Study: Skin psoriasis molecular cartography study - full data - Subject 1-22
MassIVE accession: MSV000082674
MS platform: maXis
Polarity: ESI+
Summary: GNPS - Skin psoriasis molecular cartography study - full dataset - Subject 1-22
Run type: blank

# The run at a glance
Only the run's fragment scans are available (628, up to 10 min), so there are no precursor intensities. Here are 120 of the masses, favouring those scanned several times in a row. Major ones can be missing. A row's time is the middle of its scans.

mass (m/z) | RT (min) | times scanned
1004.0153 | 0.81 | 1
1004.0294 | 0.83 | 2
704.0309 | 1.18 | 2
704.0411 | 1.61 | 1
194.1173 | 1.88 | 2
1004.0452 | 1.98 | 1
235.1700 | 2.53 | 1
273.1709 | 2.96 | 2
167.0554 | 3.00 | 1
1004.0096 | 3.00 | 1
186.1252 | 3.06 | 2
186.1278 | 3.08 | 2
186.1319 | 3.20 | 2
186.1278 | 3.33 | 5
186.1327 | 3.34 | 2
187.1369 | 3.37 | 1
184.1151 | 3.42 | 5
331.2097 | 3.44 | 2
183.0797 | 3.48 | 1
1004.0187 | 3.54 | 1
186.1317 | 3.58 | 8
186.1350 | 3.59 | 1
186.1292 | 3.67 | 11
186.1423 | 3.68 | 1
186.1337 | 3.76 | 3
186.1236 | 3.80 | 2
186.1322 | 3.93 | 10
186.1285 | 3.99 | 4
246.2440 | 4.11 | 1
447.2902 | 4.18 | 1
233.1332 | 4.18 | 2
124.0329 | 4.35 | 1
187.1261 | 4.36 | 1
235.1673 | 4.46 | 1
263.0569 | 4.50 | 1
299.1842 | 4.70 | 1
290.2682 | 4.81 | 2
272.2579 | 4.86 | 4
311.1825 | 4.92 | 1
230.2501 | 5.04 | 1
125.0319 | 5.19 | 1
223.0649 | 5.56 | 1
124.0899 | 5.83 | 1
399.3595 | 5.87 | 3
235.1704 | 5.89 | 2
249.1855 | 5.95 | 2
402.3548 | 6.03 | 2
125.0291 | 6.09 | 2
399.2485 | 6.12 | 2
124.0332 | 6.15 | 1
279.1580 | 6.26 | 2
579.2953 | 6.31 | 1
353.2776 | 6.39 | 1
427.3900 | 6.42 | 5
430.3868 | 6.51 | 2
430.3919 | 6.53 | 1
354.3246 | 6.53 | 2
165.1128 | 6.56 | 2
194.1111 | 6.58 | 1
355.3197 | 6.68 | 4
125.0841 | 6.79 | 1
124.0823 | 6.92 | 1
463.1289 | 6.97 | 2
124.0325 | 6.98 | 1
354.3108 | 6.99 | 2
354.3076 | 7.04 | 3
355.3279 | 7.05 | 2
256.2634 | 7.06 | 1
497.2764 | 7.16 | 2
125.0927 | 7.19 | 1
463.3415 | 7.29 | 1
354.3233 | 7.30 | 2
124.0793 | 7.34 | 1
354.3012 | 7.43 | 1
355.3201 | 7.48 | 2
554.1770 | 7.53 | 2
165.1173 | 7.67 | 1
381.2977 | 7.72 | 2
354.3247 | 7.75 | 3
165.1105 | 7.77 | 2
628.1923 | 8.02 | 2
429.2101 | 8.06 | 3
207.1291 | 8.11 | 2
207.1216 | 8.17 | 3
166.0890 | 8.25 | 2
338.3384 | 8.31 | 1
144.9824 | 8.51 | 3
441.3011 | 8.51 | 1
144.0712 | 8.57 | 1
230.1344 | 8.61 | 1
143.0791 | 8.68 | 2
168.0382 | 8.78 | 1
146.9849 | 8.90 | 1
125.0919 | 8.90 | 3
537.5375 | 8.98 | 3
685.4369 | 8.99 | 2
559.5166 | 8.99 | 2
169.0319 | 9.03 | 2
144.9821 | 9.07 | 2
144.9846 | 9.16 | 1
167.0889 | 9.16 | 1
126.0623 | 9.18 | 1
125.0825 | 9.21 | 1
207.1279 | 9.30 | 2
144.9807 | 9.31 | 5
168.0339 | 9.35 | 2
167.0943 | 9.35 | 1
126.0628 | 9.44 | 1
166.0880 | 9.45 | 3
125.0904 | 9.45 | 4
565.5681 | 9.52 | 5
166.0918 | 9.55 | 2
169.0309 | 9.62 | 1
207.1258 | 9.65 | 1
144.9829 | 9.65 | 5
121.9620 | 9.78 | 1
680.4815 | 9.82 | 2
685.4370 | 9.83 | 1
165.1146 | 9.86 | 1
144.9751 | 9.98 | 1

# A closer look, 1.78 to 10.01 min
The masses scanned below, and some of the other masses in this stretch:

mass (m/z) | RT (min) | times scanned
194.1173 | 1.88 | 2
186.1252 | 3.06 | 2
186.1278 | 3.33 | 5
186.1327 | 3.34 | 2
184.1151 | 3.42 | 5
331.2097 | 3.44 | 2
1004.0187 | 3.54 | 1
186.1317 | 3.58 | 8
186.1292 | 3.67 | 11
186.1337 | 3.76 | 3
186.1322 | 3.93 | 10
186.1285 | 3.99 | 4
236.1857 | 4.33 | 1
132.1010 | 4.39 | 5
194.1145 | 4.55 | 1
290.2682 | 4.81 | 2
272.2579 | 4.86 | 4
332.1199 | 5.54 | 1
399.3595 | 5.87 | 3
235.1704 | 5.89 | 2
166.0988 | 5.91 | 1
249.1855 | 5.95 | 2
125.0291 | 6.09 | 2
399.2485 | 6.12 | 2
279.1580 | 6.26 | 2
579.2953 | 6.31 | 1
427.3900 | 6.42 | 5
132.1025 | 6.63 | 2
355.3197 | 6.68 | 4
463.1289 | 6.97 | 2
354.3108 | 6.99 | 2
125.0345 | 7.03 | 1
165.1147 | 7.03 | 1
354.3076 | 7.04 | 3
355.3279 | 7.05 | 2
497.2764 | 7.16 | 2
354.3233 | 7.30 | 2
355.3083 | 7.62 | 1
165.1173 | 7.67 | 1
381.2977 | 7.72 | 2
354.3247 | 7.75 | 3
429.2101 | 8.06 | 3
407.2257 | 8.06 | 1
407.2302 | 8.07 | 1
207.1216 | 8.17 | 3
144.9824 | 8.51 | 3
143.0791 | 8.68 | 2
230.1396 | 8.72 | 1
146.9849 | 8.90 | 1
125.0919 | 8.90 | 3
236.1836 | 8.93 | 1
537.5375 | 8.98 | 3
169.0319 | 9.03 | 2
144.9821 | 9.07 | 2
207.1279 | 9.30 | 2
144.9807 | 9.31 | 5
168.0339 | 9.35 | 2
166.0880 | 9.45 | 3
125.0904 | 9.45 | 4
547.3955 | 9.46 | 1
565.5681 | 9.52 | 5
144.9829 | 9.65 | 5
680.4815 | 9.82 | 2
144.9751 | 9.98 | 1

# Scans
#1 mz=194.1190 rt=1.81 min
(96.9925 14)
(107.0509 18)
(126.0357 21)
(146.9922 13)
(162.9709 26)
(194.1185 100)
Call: Best ion formula, uncertain: C11H16NO2+. This scan alone may not settle the call.

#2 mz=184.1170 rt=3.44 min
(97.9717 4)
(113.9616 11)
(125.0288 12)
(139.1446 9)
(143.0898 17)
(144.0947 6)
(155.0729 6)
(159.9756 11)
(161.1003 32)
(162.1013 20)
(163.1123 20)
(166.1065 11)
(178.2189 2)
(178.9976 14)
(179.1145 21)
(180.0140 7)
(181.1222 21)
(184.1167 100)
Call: Mass differences fit H2O to 166.1065.

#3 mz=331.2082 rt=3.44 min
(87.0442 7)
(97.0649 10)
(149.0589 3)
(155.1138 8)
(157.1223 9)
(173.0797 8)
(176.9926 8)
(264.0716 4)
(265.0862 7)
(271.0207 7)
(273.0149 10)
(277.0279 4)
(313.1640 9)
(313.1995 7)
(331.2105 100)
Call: The ion is C15H32NaO6+. Another ion of the same compound would help confirm this.

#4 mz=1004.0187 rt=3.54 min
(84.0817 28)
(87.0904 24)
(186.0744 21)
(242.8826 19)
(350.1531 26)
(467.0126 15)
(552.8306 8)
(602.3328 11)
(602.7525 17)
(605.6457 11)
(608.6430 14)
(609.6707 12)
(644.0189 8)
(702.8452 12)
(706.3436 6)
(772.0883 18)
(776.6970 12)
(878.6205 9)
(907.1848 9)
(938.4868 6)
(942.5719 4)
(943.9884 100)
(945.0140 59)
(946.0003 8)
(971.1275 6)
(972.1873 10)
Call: Fragments with one fitting formula: 87.0904 C4H11N2+, 84.0817 C5H10N+. Possible markers: 84.0817 (lysine or pipecolate immonium).

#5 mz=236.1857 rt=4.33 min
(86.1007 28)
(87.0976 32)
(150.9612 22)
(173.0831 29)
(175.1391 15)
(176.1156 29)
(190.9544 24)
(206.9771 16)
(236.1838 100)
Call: Best ion formula, uncertain: C14H23N2O+. What was isolated is the M+1 isotope of that ion.

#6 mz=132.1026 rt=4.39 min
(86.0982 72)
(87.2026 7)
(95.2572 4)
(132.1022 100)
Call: The ion is C6H14NO2+. This scan alone may not settle the call.

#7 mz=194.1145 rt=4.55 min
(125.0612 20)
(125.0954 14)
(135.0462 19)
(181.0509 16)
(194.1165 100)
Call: Best ion formula, uncertain: C9H17NNaO2+. Another ion of the same compound would help confirm this.

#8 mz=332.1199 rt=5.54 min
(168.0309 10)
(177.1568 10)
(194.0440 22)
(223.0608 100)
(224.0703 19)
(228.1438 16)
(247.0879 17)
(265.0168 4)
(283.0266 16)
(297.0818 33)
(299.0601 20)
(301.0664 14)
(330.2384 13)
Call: Best ion formula, uncertain: C15H15N7NaO+. This scan alone may not settle the call.
Assigned peaks:
194.0440: C8H5N5Na+ (loss of C7H10N2O)
223.0608: C12H7N4O+ (loss of C3H8N3Na)
224.0703: C12H8N4O+•
Structure candidates for C15H15N7O [M+Na]+, most likely first:
0.21 Sapanisertib, CC(C)n1nc(-c2ccc3oc(N)nc3c2)c2c(N)ncnc21
0.79 something else

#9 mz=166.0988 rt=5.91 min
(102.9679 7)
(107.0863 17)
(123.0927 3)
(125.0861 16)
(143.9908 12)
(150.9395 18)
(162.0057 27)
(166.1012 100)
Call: Mass differences fit HNCO to 123.0927. Fragments with one fitting formula: 123.0927 C7H11N2+, 107.0863 C8H11+.

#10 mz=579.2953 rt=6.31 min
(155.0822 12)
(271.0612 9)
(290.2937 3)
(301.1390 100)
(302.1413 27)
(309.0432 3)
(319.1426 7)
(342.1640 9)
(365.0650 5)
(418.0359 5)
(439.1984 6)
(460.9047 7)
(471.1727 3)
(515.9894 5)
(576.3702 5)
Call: Best ion formula, uncertain: C32H44NaO8+. This scan alone may not settle the call.
Assigned peaks:
271.0612: C15H11O5+
301.1390: C16H22NaO4+
365.0650: C18H14NaO7+

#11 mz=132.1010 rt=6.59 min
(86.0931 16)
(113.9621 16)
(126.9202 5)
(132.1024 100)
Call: Best ion formula, uncertain: C6H14NO2+.

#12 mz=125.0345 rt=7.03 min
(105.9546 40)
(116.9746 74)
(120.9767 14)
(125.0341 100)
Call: Ion C5H5N2O2+, likely [M+H]+ of C5H4N2O2; structure open.

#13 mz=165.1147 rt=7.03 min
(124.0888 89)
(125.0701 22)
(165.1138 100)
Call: Best ion formula, uncertain: C8H13N4+. This scan alone may not settle the call.

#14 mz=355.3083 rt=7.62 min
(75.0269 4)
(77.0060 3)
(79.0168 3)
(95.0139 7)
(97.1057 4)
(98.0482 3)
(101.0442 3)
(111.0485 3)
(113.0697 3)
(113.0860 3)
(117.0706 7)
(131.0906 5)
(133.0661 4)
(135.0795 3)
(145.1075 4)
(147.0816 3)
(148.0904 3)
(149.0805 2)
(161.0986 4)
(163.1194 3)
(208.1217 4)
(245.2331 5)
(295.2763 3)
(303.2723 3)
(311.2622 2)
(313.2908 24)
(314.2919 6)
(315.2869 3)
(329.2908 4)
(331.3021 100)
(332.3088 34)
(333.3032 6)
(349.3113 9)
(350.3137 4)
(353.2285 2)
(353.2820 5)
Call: Fragments with one fitting formula: 117.0706 C9H9+, 95.0139 C5H3O2+.

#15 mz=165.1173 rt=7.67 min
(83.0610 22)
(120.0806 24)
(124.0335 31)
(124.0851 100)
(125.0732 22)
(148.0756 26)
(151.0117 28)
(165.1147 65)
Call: No confident match or formula.

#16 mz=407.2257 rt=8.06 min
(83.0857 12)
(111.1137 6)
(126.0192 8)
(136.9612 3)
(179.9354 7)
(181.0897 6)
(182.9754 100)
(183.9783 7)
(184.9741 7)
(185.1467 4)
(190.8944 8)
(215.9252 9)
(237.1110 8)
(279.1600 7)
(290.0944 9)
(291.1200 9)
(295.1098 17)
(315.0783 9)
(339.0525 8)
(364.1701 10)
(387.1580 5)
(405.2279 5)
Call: Best ion formula, uncertain: C20H39O4S2+. This scan alone may not settle the call.

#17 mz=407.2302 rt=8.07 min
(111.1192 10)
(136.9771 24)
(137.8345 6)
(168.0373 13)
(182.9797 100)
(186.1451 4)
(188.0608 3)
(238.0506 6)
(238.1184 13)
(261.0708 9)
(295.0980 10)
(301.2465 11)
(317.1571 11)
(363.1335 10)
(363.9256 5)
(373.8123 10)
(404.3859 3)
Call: Best ion formula, uncertain: C20H39O4S2+. This scan alone may not settle the call.

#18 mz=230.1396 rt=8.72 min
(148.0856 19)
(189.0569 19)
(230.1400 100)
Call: Best ion formula, uncertain: C12H16N5+. Another ion of the same compound would help confirm this.

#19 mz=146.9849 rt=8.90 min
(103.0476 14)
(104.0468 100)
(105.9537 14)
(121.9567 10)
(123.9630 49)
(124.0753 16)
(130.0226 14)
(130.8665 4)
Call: Likely inorganic or metal-containing ion. This scan alone may not settle the call.

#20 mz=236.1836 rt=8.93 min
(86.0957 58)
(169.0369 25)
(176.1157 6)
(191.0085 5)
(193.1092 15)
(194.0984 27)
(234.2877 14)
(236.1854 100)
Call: Best ion formula, uncertain: C11H26NO4+. This scan alone may not settle the call.

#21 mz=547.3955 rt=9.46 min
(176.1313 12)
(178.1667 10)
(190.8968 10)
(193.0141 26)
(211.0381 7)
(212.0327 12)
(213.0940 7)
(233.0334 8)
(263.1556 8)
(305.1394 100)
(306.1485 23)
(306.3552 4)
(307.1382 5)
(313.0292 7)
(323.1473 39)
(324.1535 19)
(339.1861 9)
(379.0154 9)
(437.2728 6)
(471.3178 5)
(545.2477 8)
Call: Ion C33H55O6+, likely [M+H]+ of C33H54O6; structure open. Class: Benzene and substituted derivatives. This scan alone may not settle the call.
Assigned peaks:
193.0141: C9H5O5+
211.0381: C13H7O3+
212.0327: C9H8O6+•
305.1394: C17H21O5+
323.1473: C17H23O6+
Structure candidates for C33H54O6 [M+H]+, most likely first:
0.27 Tris(2-ethylhexyl)trimellitate, CCCCC(CC)COC(=O)c1ccc(C(=O)OCC(CC)CCCC)c(C(=O)OCC(CC)CCCC)c1
0.12 trioctyl benzene-1,2,4-tricarboxylate, CCCCCCCCOC(=O)c1ccc(C(=O)OCCCCCCCC)c(C(=O)OCCCCCCCC)c1
0.11 tris(6-methylheptyl) benzene-1,2,4-tricarboxylate, CC(C)CCCCCOC(=O)c1ccc(C(=O)OCCCCCC(C)C)c(C(=O)OCCCCCC(C)C)c1
0.50 something else

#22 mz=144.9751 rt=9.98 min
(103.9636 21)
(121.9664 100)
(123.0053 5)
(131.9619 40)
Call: Likely inorganic or metal-containing ion.

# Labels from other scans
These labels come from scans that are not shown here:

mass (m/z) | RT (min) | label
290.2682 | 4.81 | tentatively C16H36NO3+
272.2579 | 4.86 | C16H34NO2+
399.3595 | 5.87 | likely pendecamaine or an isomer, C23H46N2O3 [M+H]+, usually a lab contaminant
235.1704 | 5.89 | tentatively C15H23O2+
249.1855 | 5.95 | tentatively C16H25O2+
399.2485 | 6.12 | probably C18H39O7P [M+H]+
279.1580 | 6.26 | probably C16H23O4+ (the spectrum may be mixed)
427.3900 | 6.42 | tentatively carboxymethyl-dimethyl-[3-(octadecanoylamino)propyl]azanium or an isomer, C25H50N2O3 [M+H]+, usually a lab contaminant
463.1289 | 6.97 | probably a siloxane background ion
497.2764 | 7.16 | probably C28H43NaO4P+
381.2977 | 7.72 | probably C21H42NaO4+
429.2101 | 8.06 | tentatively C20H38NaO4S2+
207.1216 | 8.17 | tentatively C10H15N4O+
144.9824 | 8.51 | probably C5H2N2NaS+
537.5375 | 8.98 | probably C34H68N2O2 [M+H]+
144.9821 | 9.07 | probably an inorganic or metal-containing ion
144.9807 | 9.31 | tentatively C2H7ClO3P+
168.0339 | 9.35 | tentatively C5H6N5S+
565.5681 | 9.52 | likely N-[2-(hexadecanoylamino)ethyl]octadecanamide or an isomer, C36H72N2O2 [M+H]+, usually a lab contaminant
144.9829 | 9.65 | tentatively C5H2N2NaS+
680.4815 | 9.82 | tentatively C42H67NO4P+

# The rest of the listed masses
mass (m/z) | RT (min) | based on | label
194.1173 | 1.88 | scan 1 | tentatively C11H16NO2+
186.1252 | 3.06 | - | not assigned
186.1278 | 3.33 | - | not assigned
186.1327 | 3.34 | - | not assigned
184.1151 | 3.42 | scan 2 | not assigned
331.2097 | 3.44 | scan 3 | probably C15H32NaO6+
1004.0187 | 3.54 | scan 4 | not assigned
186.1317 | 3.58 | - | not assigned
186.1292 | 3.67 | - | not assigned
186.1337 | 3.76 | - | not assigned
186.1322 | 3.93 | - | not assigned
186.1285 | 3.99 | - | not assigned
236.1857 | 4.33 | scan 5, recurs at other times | perhaps an isotope peak of C14H23N2O+ (perhaps background, or a peak's tail)
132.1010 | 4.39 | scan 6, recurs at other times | probably C6H14NO2+ (perhaps background, or a peak's tail)
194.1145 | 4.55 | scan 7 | tentatively C9H17NNaO2+
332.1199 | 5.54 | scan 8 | tentatively C15H15N7NaO+
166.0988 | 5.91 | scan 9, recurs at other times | not assigned (perhaps background, or a peak's tail)
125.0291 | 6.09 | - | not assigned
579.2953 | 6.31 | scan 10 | tentatively C32H44NaO8+
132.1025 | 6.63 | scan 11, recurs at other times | tentatively C6H14NO2+ (perhaps background, or a peak's tail)
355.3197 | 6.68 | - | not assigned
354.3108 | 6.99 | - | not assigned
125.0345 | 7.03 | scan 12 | probably C5H4N2O2 [M+H]+
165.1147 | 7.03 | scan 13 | tentatively C8H13N4+
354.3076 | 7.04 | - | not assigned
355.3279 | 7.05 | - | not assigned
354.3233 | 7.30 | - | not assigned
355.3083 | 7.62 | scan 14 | not assigned
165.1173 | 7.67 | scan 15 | not assigned
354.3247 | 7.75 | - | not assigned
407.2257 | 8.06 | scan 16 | tentatively C20H39O4S2+
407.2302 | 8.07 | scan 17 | tentatively C20H39O4S2+
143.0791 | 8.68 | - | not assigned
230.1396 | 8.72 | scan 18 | tentatively C12H16N5+
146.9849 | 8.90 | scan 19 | probably an inorganic or metal-containing ion
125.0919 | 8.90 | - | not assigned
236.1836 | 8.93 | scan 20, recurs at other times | tentatively C11H26NO4+ (perhaps background, or a peak's tail)
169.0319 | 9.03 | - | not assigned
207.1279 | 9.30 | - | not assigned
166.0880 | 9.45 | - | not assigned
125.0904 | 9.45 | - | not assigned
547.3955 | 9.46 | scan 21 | probably C33H54O6 [M+H]+
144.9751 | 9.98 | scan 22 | probably an inorganic or metal-containing ion